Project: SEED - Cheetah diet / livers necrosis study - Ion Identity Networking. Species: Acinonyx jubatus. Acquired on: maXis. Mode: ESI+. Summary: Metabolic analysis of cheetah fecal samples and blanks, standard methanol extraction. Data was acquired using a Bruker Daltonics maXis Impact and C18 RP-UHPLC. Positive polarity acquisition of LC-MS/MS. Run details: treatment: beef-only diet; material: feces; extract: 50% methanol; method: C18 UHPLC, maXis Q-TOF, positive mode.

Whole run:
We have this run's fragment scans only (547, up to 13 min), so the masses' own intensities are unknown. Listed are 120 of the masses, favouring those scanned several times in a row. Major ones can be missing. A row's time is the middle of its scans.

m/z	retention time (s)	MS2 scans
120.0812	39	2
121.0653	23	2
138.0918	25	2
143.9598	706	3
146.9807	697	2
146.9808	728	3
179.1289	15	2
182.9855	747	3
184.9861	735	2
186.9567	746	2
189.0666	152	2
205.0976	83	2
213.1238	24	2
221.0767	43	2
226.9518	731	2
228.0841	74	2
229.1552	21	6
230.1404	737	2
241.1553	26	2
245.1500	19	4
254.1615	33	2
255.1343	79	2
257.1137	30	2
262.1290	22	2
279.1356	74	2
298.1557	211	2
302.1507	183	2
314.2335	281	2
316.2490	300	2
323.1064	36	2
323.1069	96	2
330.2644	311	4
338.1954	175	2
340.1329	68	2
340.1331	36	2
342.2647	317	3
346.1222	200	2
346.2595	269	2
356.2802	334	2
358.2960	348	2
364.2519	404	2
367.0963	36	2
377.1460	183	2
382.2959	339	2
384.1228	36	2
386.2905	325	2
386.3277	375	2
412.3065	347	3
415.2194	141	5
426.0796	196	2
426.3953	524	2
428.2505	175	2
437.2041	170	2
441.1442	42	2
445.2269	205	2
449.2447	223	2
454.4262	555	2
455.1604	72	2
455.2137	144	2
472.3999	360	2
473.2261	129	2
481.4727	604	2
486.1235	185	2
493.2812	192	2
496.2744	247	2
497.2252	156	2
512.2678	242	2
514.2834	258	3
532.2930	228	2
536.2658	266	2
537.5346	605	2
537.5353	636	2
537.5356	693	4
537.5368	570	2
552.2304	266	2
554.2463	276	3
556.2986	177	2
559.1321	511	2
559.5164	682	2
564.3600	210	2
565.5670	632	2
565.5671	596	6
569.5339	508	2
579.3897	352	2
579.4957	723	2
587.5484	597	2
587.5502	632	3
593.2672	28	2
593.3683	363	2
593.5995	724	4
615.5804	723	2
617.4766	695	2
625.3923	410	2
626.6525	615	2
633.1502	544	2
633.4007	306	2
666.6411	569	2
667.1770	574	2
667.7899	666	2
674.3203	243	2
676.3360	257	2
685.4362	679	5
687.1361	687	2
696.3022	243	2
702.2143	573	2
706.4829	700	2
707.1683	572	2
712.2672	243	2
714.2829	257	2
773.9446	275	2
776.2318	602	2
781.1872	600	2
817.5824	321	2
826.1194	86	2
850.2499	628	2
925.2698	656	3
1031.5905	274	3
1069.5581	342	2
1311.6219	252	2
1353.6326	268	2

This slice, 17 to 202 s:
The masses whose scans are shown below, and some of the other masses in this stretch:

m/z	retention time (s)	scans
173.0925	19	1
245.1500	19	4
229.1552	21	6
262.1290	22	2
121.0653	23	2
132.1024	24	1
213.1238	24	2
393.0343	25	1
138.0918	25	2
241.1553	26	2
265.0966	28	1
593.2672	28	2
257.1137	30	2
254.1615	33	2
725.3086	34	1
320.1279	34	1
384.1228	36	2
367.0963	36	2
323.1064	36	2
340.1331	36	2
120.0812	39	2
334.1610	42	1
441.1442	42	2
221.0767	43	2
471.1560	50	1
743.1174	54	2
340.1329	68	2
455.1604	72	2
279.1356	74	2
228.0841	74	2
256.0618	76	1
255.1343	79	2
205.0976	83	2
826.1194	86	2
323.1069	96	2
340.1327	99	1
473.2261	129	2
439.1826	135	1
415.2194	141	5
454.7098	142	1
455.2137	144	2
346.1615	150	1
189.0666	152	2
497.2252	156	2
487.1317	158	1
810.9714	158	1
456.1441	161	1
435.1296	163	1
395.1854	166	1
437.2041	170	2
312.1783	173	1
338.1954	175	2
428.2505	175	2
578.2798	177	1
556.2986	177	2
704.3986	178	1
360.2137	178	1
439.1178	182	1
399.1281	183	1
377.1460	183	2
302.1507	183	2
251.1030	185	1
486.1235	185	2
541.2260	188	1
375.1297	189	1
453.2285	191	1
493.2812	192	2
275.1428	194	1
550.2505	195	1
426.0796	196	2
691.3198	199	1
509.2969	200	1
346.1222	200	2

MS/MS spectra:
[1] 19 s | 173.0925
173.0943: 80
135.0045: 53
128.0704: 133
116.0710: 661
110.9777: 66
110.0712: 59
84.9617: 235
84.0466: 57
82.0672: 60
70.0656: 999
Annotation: Likely Glycyl-L-proline, NCC(=O)N1CCCC1C(=O)O or a close isomer (C7H12N2O3, [M+H]+). Class: Carboxylic acids and derivatives.
Peak assignments:
m/z 70.0656 C4H8N+ (C3H5NO3 lost)
m/z 116.0710 C5H10NO2+ (C2H3NO lost)
m/z 128.0704 C6H10NO2+ (CH3NO lost)
m/z 173.0943 C7H13N2O3+ precursor

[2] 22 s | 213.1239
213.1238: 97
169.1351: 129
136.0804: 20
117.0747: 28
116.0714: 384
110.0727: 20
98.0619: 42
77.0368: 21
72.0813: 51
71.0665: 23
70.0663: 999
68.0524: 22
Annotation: Likely Pro-Pro, O=C(O)C1CCCN1C(=O)C1CCCN1 or a close isomer (C10H16N2O3, [M+H]+). Class: Carboxylic acids and derivatives.
Peak assignments:
m/z 70.0663 C4H8N+ (C6H9NO3 lost)
m/z 72.0813 C4H10N+ (C6H7NO3 lost)
m/z 116.0714 C5H10NO2+ (C5H7NO lost)
m/z 169.1351 C9H17N2O+ (CO2 lost)
m/z 213.1238 C10H17N2O3+ precursor

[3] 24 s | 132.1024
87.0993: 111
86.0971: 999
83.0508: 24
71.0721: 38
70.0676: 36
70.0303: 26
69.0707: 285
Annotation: [M+H]+ of C6H13NO2; a weak lead is Isoleucine, CCC(C)C(N)C(=O)O or something close to it. Class: Carboxylic acids and derivatives.
Peak assignments:
m/z 69.0707 C5H9+ (CH5NO2 lost)
m/z 86.0971 C5H12N+ (CH2O2 lost)

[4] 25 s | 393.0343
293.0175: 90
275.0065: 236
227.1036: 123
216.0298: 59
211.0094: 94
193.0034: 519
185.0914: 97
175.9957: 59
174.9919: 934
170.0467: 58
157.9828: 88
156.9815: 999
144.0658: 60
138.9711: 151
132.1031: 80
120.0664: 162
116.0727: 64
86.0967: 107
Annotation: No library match. No formula scored well. Small ions: 144.0658 C6H10NO3+, 132.1031 C6H14NO2+, 120.0664 C4H10NO3+, 86.0967 C5H12N+.

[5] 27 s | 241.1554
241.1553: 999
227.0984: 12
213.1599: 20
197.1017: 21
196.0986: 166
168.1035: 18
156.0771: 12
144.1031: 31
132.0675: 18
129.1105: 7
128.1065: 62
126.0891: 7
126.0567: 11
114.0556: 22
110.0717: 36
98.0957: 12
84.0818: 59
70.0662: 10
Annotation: Ion formula C12H21N2O3+; adduct and structure open. This scan alone may not settle the call.
Peak assignments:
m/z 70.0662 C4H8N+ (C8H13NO3 lost)
m/z 84.0818 C5H10N+ (C7H11NO3 lost)
m/z 114.0556 C5H8NO2+ (C7H13NO lost)
m/z 144.1031 C7H14NO2+ (C5H7NO lost)
m/z 168.1035 C9H14NO2+ (C3H7NO lost)
m/z 196.0986 C10H14NO3+ (C2H7N lost)
m/z 213.1599 C11H21N2O2+ (CO lost)
m/z 241.1553 C12H21N2O3+ precursor

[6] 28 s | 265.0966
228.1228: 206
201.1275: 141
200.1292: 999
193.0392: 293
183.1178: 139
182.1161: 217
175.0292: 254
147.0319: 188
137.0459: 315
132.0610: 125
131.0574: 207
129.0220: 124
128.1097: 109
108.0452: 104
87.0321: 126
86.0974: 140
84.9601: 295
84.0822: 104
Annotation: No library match. No formula scored well. Small ions: 108.0452 C6H6NO+, 86.0974 C5H12N+.

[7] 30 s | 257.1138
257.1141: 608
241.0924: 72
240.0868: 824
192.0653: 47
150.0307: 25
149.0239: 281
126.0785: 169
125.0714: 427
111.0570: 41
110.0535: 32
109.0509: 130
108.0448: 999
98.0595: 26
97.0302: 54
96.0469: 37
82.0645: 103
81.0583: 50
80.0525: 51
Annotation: Tentatively 1-(beta-Ribofuranosyl)-1,4-dihydronicotinamide, NC(=O)C1=CN(C2OC(CO)C(O)C2O)C=CC1 (C11H16N2O5, [M+H]+).
Chance of each structure for C11H16N2O5 [M+H]+:
56% 1-(beta-Ribofuranosyl)-1,4-dihydronicotinamide, NC(=O)C1=CN(C2OC(CO)C(O)C2O)C=CC1
3% NC(=O)C1=CN(C2(O)COC(CO)C2O)C=CC1
41% other
Peak assignments:
m/z 108.0448 C6H6NO+ (C5H11NO4 lost)
m/z 125.0714 C6H9N2O+ (C5H8O4 lost)
m/z 149.0239 C8H5O3+
m/z 192.0653 C10H10NO3+
m/z 240.0868 C11H14NO5+ (NH3 lost)
m/z 257.1141 C11H17N2O5+ precursor

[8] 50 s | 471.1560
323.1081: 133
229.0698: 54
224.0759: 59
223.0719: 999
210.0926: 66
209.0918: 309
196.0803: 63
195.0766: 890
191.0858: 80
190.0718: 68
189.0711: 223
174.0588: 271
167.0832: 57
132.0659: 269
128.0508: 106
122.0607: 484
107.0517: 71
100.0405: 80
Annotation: Likely formula C19H26N4O8S ([M+H]+, ion C19H27N4O8S+). This scan alone may not settle the call.
Peak assignments:
m/z 100.0405 C4H6NO2+
m/z 122.0607 C7H8NO+
m/z 128.0508 C9H6N+
m/z 132.0659 C5H10NO3+
m/z 174.0588 C7H12NO2S+
m/z 189.0711 C15H9+
m/z 195.0766 C9H11N2O3+
m/z 209.0918 C10H13N2O3+
m/z 223.0719 C10H11N2O4+
m/z 229.0698 C14H13OS+
m/z 323.1081 C15H19N2O4S+ (C4H8N2O4 lost)

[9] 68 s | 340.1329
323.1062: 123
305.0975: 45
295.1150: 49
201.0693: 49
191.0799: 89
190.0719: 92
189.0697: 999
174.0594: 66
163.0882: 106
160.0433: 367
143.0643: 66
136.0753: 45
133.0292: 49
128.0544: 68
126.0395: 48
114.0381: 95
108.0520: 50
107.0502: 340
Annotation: Tentatively CC1(C)SC(CNC(=O)C(N)c2ccc(O)cc2)NC1C(=O)O (C15H21N3O4S, [M+H]+). Class: Carboxylic acids and derivatives.
Chance of each structure for C15H21N3O4S [M+H]+:
63% CC1(C)SC(CNC(=O)C(N)c2ccc(O)cc2)NC1C(=O)O
37% other
Peak assignments:
m/z 107.0502 C7H7O+
m/z 114.0381 C5H8NS+
m/z 133.0292 C8H5O2+
m/z 136.0753 C8H10NO+
m/z 143.0643 C6H11N2S+ (C9H11NO4 lost)
m/z 160.0433 C6H10NO2S+ (C9H12N2O2 lost)
m/z 163.0882 C9H11N2O+ (C6H11NO3S lost)
m/z 174.0594 C7H12NO2S+ (C8H10N2O2 lost)
m/z 189.0697 C7H13N2O2S+ (C8H9NO2 lost)
m/z 201.0693 C8H13N2O2S+ (C7H9NO2 lost)
m/z 305.0975 C15H17N2O3S+ (H2O + NH3 lost)
m/z 323.1062 C15H19N2O4S+ (NH3 lost)

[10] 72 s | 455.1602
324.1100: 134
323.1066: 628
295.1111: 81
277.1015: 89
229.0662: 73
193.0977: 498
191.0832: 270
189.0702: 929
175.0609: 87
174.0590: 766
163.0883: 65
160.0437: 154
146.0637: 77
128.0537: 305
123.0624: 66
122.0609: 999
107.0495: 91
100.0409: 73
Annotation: Likely formula C19H26N4O7S ([M+H]+, ion C19H27N4O7S+). Class: Carboxylic acids and derivatives.
Chance of each structure for C19H26N4O7S [M+H]+:
10% CC(N)C(=O)NC(C(=O)NC(C(=O)O)C1NC(C(=O)O)C(C)(C)S1)c1ccc(O)cc1 (in silico)
90% other
Peak assignments:
m/z 107.0495 C7H7O+
m/z 122.0609 C7H8NO+
m/z 128.0537 C6H10NS+
m/z 146.0637 C6H12NOS+
m/z 160.0437 C6H10NO2S+
m/z 174.0590 C7H12NO2S+
m/z 191.0832 C10H11N2O2+
m/z 193.0977 C10H13N2O2+
m/z 277.1015 C14H17N2O2S+ (C5H10N2O5 lost)
m/z 295.1111 C14H19N2O3S+ (C5H8N2O4 lost)
m/z 323.1066 C15H19N2O4S+ (C4H8N2O3 lost)

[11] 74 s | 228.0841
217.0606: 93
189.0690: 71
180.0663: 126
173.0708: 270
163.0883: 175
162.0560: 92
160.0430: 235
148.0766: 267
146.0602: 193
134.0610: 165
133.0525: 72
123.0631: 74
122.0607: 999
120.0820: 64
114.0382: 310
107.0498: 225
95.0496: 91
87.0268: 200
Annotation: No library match. No formula scored well.

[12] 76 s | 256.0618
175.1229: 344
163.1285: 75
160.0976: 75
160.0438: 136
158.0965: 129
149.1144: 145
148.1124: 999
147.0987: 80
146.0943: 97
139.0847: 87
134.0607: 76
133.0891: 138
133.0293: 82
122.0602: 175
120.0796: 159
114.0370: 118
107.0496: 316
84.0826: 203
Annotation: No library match. No formula scored well. Small ions: 107.0496 C7H7O+.

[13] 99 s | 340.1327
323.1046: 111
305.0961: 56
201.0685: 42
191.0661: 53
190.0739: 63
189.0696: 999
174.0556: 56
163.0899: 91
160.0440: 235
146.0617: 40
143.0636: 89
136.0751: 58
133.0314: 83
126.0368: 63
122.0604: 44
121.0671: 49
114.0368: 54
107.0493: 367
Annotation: Tentatively CC1(C)SC(CNC(=O)C(N)c2ccc(O)cc2)NC1C(=O)O (C15H21N3O4S, [M+H]+). Class: Carboxylic acids and derivatives.
Chance of each structure for C15H21N3O4S [M+H]+:
62% CC1(C)SC(CNC(=O)C(N)c2ccc(O)cc2)NC1C(=O)O
38% other
Peak assignments:
m/z 107.0493 C7H7O+
m/z 114.0368 C5H8NS+
m/z 122.0604 C7H8NO+
m/z 126.0368 C6H8NS+
m/z 133.0314 C5H9O2S+
m/z 143.0636 C6H11N2S+ (C9H11NO4 lost)
m/z 160.0440 C6H10NO2S+ (C9H12N2O2 lost)
m/z 163.0899 C6H15N2OS+ (C9H7NO3 lost)
m/z 174.0556 C10H8NO2+ (C5H14N2O2S lost)
m/z 189.0696 C7H13N2O2S+ (C8H9NO2 lost)
m/z 305.0961 C15H17N2O3S+ (H2O + NH3 lost)

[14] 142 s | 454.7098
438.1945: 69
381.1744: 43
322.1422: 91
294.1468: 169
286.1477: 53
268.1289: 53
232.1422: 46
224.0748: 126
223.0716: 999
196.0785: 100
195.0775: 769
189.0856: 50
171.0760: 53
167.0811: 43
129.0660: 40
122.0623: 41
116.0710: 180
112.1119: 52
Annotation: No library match. No formula scored well. Small ions: 116.0710 C5H10NO2+, 112.1119 C7H14N+.

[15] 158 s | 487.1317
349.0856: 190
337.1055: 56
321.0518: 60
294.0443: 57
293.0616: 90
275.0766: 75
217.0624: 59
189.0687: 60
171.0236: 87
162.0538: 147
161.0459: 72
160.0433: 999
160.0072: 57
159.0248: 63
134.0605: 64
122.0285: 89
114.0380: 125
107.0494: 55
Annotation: Best ion formula, uncertain: C19H27N4O7S2+.
Peak assignments:
m/z 107.0494 C7H7O+
m/z 114.0380 C5H8NS+
m/z 122.0285 C3H8NO2S+
m/z 134.0605 C8H8NO+
m/z 160.0072 C5H6NO3S+
m/z 160.0433 C6H10NO2S+
m/z 217.0624 C11H9N2O3+
m/z 293.0616 C13H13N2O4S+ (C6H14N2O3S lost)

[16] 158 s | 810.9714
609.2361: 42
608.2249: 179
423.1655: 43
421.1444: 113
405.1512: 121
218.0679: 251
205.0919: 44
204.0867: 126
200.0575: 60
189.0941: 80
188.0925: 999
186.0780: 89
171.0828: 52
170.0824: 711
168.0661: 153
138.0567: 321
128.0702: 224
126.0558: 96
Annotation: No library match. No formula scored well. Small ions: 170.0824 C8H12NO3+, 126.0558 C6H8NO2+.

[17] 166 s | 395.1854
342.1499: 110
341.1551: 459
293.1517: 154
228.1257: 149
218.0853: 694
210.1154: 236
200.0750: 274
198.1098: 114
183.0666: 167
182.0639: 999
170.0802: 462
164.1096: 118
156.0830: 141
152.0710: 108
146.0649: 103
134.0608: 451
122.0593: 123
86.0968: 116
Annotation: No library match. No formula scored well. Losses from the precursor: 3 H2O to 341.1551. Small ions: 86.0968 C5H12N+.

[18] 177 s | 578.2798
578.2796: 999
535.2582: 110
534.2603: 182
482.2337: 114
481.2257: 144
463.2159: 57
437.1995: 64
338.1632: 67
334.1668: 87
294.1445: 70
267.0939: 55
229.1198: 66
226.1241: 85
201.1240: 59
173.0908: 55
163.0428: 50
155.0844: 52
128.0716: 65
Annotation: Best ion formula, uncertain: C25H41N5NaO9+. This scan alone may not settle the call.
Peak assignments:
m/z 128.0716 C6H10NO2+
m/z 173.0908 C5H14N2NaO3+
m/z 201.1240 C9H17N2O3+
m/z 226.1241 C15H16NO+
m/z 334.1668 C18H24NO5+
m/z 338.1632 C18H23N2NaO3+•
m/z 463.2159 C20H32N4NaO7+ (C5H9NO2 lost)
m/z 578.2796 C25H41N5NaO9+ precursor

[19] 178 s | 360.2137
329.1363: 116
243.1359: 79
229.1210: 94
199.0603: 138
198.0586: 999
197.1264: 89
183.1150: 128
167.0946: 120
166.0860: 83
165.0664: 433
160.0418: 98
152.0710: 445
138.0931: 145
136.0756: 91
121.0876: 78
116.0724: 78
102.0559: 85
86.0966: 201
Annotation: Best ion formula, uncertain: C16H30N3O6+. The call may need more than this one scan. Much of the strong signal is not assigned to this ion.

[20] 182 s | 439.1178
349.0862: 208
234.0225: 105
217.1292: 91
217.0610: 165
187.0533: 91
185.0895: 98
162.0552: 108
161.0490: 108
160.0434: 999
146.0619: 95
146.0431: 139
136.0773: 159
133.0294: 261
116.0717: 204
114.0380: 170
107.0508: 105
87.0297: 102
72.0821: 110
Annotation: Best ion formula, uncertain: C19H23N2O8S+.
Peak assignments:
m/z 72.0821 C4H10N+
m/z 114.0380 C5H8NS+
m/z 116.0717 C5H10NO2+
m/z 133.0294 C8H5O2+
m/z 160.0434 C6H10NO2S+
m/z 162.0552 C9H8NO2+
m/z 217.0610 C11H9N2O3+
m/z 234.0225 C11H8NO3S+
m/z 349.0862 C16H17N2O5S+ (C3H6O3 lost)

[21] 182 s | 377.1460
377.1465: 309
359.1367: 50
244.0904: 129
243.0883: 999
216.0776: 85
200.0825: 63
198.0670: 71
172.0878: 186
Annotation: [M+H]+, C17H20N4O6, Cc1cc2nc3c(=O)[nH]c(=O)nc-3n(CC(O)C(O)C(O)CO)c2cc1C, Riboflavin [level 2]. Compound class: Organoheterocyclic compounds > Pteridines and derivatives.
Peak assignments:
m/z 172.0878 C10H10N3+
m/z 198.0670 C11H8N3O+ (C6H13NO5 lost)
m/z 200.0825 C11H10N3O+ (C6H11NO5 lost)
m/z 359.1367 C17H19N4O5+ (H2O lost)
m/z 377.1465 C17H21N4O6+ precursor

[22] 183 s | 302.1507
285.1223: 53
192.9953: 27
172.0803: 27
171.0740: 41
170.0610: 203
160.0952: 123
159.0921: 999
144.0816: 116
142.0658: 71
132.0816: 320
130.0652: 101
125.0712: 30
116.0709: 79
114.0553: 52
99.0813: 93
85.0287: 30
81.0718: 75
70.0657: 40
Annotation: Likely trp-pro, NC(Cc1c[nH]c2ccccc12)C(=O)N1CCCC1C(=O)O or a close isomer (C16H19N3O3, [M+H]+). Class: Carboxylic acids and derivatives.
Peak assignments:
m/z 99.0813 C6H11O+
m/z 114.0553 C5H8NO2+ (C11H12N2O lost)
m/z 116.0709 C5H10NO2+ (C11H10N2O lost)
m/z 130.0652 C9H8N+ (C7H12N2O3 lost)
m/z 132.0816 C9H10N+ (C7H10N2O3 lost)
m/z 142.0658 C10H8N+ (C6H12N2O3 lost)
m/z 144.0816 C10H10N+ (C6H10N2O3 lost)
m/z 159.0921 C10H11N2+ (C6H9NO3 lost)
m/z 170.0610 C11H8NO+ (C5H12N2O2 lost)

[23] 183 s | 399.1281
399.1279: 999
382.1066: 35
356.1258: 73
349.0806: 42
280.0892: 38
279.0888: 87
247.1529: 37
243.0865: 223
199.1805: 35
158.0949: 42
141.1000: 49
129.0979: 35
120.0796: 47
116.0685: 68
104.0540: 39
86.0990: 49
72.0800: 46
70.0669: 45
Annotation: Comes out with scan 21, and the two masses fit one molecule, C17H20N4O6, as [M+H]+ there and [M+Na]+ here. [M+Na]+ of C17H20N4O6; a weak lead is Riboflavin, Cc1cc2nc3c(=O)[nH]c(=O)nc-3n(CC(O)C(O)C(O)CO)c2cc1C or something close to it.

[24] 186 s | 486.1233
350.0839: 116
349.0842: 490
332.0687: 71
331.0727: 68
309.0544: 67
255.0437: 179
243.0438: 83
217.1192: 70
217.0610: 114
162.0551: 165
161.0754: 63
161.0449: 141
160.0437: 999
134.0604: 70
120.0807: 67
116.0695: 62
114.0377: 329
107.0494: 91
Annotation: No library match. No formula scored well. Small ions: 120.0807 C8H10N+.

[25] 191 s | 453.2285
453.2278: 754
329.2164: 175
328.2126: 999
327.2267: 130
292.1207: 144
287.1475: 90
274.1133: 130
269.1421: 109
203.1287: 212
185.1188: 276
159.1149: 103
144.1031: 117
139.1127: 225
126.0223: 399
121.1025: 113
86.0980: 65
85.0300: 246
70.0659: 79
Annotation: Likely formula C19H36N2O8S ([M+H]+, ion C19H37N2O8S+).
Chance of each structure for C19H36N2O8S [M+H]+:
21% C[N+](C)(C)CC(CC(=O)[O-])OC(=O)CCCCCCCCC(=O)NCCS(=O)(=O)O (in silico)
79% other
Peak assignments:
m/z 70.0659 C4H8N+
m/z 121.1025 C9H13+
m/z 126.0223 C2H8NO3S+
m/z 139.1127 C9H15O+
m/z 144.1031 C7H14NO2+
m/z 185.1188 C10H17O3+
m/z 203.1287 C10H19O4+
m/z 269.1421 C11H25O5S+ (C8H12N2O3 lost)
m/z 274.1133 C12H20NO4S+ (C7H17NO4 lost)
m/z 328.2126 C17H30NO5+ (C2H7NO3S lost)
m/z 453.2278 C19H37N2O8S+ precursor

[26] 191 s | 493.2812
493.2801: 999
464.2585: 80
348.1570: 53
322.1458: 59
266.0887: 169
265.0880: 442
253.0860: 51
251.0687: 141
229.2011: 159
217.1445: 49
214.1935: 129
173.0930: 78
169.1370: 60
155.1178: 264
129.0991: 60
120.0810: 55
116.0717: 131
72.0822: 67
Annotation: Likely formula C28H36N4O4 ([M+H]+, ion C28H37N4O4+). This scan alone may not settle the call.
Chance of each structure for C28H36N4O4 [M+H]+:
22% O=C1C2c3cc(ccc3OC2c2ccc(O)cc2)C2CC(O)=NCCCN1CCCCNCCCN2
12% O=C1CC2NCCCNCCCCN(CCCN1)C(=O)C=Cc1ccc(O)c(c1)Oc1ccc2cc1
12% O=C1CC2NCCCNCCCCN(CCCN1)C(=O)C1c3c(cccc32)OC1c1ccc(O)cc1
54% other
Peak assignments:
m/z 116.0717 C5H10NO2+
m/z 120.0810 C8H10N+
m/z 155.1178 C8H15N2O+
m/z 173.0930 C7H13N2O3+
m/z 251.0687 C14H9N3O2+•
m/z 253.0860 C16H13O3+
m/z 265.0880 C17H13O3+
m/z 322.1458 C20H20NO3+ (C8H17N3O lost)
m/z 464.2585 C27H34N3O4+ (CH3N lost)
m/z 493.2801 C28H37N4O4+ precursor

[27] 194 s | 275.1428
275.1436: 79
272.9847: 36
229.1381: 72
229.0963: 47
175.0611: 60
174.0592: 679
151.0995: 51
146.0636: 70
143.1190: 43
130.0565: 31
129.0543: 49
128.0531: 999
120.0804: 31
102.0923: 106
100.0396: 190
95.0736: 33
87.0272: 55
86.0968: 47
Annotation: Best ion formula, uncertain: C12H23N2O3S+.
Peak assignments:
m/z 86.0968 C5H12N+ (C7H11NO3S lost)
m/z 87.0272 C4H7S+ (C8H16N2O3 lost)
m/z 100.0396 C4H6NO2+ (C8H17NOS lost)
m/z 102.0923 C5H12NO+ (C7H11NO2S lost)
m/z 128.0531 C6H10NS+ (C6H13NO3 lost)
m/z 143.1190 C7H15N2O+ (C5H8O2S lost)
m/z 146.0636 C6H12NOS+ (C6H11NO2 lost)
m/z 174.0592 C7H12NO2S+ (C5H11NO lost)
m/z 229.1381 C11H21N2OS+ (CH2O2 lost)
m/z 275.1436 C12H23N2O3S+ precursor

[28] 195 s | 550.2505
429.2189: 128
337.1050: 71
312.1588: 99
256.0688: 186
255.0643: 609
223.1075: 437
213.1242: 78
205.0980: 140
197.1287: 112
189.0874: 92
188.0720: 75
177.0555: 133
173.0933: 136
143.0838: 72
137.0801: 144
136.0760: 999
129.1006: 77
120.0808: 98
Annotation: Likely formula C25H35N5O9 ([M+H]+, ion C25H36N5O9+).
Peak assignments:
m/z 120.0808 C8H10N+
m/z 136.0760 C8H10NO+
m/z 173.0933 C7H13N2O3+
m/z 177.0555 C10H9O3+
m/z 188.0720 C11H10NO2+
m/z 189.0874 C7H13N2O4+
m/z 197.1287 C10H17N2O2+
m/z 205.0980 C11H13N2O2+
m/z 213.1242 C10H17N2O3+
m/z 255.0643 C13H9N3O3+•
m/z 337.1050 C15H17N2O7+

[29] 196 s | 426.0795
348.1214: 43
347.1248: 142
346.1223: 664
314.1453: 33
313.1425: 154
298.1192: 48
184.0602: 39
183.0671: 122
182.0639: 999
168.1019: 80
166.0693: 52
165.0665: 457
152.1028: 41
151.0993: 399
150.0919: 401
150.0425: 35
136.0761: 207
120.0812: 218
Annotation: Likely formula C17H19N3O6S2 ([M+H]+, ion C17H20N3O6S2+).
Peak assignments:
m/z 120.0812 C8H10N+
m/z 136.0761 C8H10NO+
m/z 150.0919 C9H12NO+
m/z 151.0993 C9H13NO+•
m/z 165.0665 C8H9N2O2+
m/z 168.1019 C9H14NO2+
m/z 182.0639 C9H12NOS+
m/z 298.1192 C16H16N3O3+ (CH4O3S2 lost)
m/z 313.1425 C17H19N3O3+•
m/z 346.1223 C17H20N3O3S+ (SO3 lost)
m/z 348.1214 C16H18N3O6+ (CH2S2 lost)

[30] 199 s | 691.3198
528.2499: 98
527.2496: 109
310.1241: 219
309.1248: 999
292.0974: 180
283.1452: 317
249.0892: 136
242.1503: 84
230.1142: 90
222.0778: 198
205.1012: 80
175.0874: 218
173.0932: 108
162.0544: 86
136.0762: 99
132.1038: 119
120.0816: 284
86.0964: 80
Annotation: Best ion formula, uncertain: C33H47N4O12+. This scan alone may not settle the call.
Peak assignments:
m/z 86.0964 C5H12N+
m/z 120.0816 C8H10N+
m/z 136.0762 C8H10NO+
m/z 173.0932 C7H13N2O3+
m/z 175.0874 C10H11N2O+
m/z 205.1012 C16H13+
m/z 222.0778 C11H12NO4+
m/z 230.1142 C9H16N3O4+
m/z 242.1503 C11H20N3O3+
m/z 249.0892 C12H13N2O4+
m/z 283.1452 C17H19N2O2+
m/z 292.0974 C18H14NO3+
m/z 309.1248 C18H17N2O3+
m/z 528.2499 C31H34N3O5+

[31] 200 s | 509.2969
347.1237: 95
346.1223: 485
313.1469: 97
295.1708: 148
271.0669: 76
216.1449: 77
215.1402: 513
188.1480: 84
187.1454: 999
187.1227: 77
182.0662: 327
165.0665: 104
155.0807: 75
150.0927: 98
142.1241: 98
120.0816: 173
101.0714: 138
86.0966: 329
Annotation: Likely formula C25H40N4O7 ([M+H]+, ion C25H41N4O7+). Class: Polypeptides.
Peak assignments:
m/z 86.0966 C5H12N+
m/z 101.0714 C4H9N2O+
m/z 120.0816 C8H10N+
m/z 142.1241 C8H16NO+
m/z 150.0927 C9H12NO+
m/z 165.0665 C8H9N2O2+
m/z 182.0662 C5H12NO6+
m/z 187.1454 C9H19N2O2+
m/z 215.1402 C10H19N2O3+
m/z 271.0669 C9H11N4O6+

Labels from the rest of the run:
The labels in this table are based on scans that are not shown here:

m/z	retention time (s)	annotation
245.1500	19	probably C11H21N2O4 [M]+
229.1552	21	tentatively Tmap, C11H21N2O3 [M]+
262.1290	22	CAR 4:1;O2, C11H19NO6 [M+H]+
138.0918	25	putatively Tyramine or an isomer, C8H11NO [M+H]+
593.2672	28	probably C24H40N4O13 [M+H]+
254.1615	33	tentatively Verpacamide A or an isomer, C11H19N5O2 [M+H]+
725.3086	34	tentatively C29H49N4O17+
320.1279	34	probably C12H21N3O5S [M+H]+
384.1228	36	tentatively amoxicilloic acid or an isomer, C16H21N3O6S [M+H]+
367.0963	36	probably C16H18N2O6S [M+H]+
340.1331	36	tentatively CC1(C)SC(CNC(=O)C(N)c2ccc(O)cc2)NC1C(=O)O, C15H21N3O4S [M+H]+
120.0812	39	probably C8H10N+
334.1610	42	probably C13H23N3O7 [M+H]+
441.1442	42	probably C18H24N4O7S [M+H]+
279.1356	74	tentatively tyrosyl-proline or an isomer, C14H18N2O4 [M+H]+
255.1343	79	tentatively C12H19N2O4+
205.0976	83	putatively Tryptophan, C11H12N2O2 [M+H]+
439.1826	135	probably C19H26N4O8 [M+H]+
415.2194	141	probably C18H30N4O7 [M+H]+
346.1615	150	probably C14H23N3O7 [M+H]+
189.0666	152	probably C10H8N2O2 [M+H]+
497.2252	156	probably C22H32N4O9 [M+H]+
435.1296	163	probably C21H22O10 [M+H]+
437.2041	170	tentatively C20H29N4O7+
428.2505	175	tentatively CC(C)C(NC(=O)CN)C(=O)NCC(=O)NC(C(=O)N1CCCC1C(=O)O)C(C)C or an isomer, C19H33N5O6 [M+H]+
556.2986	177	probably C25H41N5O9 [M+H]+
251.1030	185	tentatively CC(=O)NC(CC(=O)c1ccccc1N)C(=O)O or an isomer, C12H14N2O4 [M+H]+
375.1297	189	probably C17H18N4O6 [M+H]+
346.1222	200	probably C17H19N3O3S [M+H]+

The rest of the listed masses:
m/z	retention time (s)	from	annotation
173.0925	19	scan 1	likely Glycyl-L-proline or an isomer, C7H12N2O3 [M+H]+
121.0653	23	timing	probably [M+H-NH3]+ of the molecule that gives 138.0918 (putatively Tyramine or an isomer)
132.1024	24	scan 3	tentatively Isoleucine or an isomer, C6H13NO2 [M+H]+
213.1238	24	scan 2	likely Pro-Pro or an isomer, C10H16N2O3 [M+H]+
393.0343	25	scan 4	unlabelled
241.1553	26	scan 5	probably C12H21N2O3+
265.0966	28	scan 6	unlabelled
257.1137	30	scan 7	tentatively 1-(beta-Ribofuranosyl)-1,4-dihydronicotinamide, C11H16N2O5 [M+H]+
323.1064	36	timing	probably [M+H-NH3]+ of the molecule that gives 340.1331 (tentatively CC1(C)SC(CNC(=O)C(N)c2ccc(O)cc2)NC1C(=O)O)
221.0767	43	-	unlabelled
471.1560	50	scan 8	probably C19H26N4O8S [M+H]+
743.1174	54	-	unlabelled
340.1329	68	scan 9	tentatively CC1(C)SC(CNC(=O)C(N)c2ccc(O)cc2)NC1C(=O)O, C15H21N3O4S [M+H]+
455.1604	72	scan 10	probably C19H26N4O7S [M+H]+
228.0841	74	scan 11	unlabelled
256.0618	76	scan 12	unlabelled
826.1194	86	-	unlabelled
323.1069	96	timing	probably [M+H-NH3]+ of the molecule that gives 340.1327 (tentatively CC1(C)SC(CNC(=O)C(N)c2ccc(O)cc2)NC1C(=O)O)
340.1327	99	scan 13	tentatively CC1(C)SC(CNC(=O)C(N)c2ccc(O)cc2)NC1C(=O)O, C15H21N3O4S [M+H]+
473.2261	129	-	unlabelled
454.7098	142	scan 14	unlabelled
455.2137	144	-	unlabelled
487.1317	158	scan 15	tentatively C19H27N4O7S2+
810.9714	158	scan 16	unlabelled
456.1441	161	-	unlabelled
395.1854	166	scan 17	unlabelled
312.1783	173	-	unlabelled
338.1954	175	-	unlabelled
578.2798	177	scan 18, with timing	probably [M+Na]+ of the molecule that gives 556.2986 (C25H41N5O9)
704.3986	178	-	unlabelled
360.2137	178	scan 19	tentatively C16H30N3O6+ (the spectrum may be mixed)
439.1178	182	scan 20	tentatively C19H23N2O8S+
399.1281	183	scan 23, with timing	probably [M+Na]+ of the molecule that gives 377.1460 (putatively Riboflavin)
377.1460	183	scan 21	putatively Riboflavin, C17H20N4O6 [M+H]+
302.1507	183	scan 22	likely trp-pro or an isomer, C16H19N3O3 [M+H]+
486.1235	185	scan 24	unlabelled
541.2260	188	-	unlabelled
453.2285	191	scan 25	probably C19H36N2O8S [M+H]+
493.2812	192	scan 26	probably C28H36N4O4 [M+H]+
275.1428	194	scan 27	tentatively C12H23N2O3S+
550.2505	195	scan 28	probably C25H35N5O9 [M+H]+
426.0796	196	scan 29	probably C17H19N3O6S2 [M+H]+
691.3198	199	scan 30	tentatively C33H47N4O12+
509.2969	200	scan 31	probably C25H40N4O7 [M+H]+

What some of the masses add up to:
- At 25 s, 2 masses probably come from one molecule, putatively Tyramine or an isomer (C8H11NO): 138.0918 [M+H]+ and 121.0653 [M+H-NH3]+.
- At 36 s, 2 masses probably come from one molecule, tentatively CC1(C)SC(CNC(=O)C(N)c2ccc(O)cc2)NC1C(=O)O (C15H21N3O4S): 340.1331 [M+H]+ and 323.1064 [M+H-NH3]+.
- At 99 s, 2 masses probably come from one molecule, tentatively CC1(C)SC(CNC(=O)C(N)c2ccc(O)cc2)NC1C(=O)O (C15H21N3O4S): 340.1327 [M+H]+ and 323.1069 [M+H-NH3]+.
- At 177 s, 2 masses probably come from one molecule, C25H41N5O9: 556.2986 [M+H]+ and 578.2798 [M+Na]+.
- At 183 s, 2 masses probably come from one molecule, putatively Riboflavin (C17H20N4O6): 377.1460 [M+H]+ and 399.1281 [M+Na]+.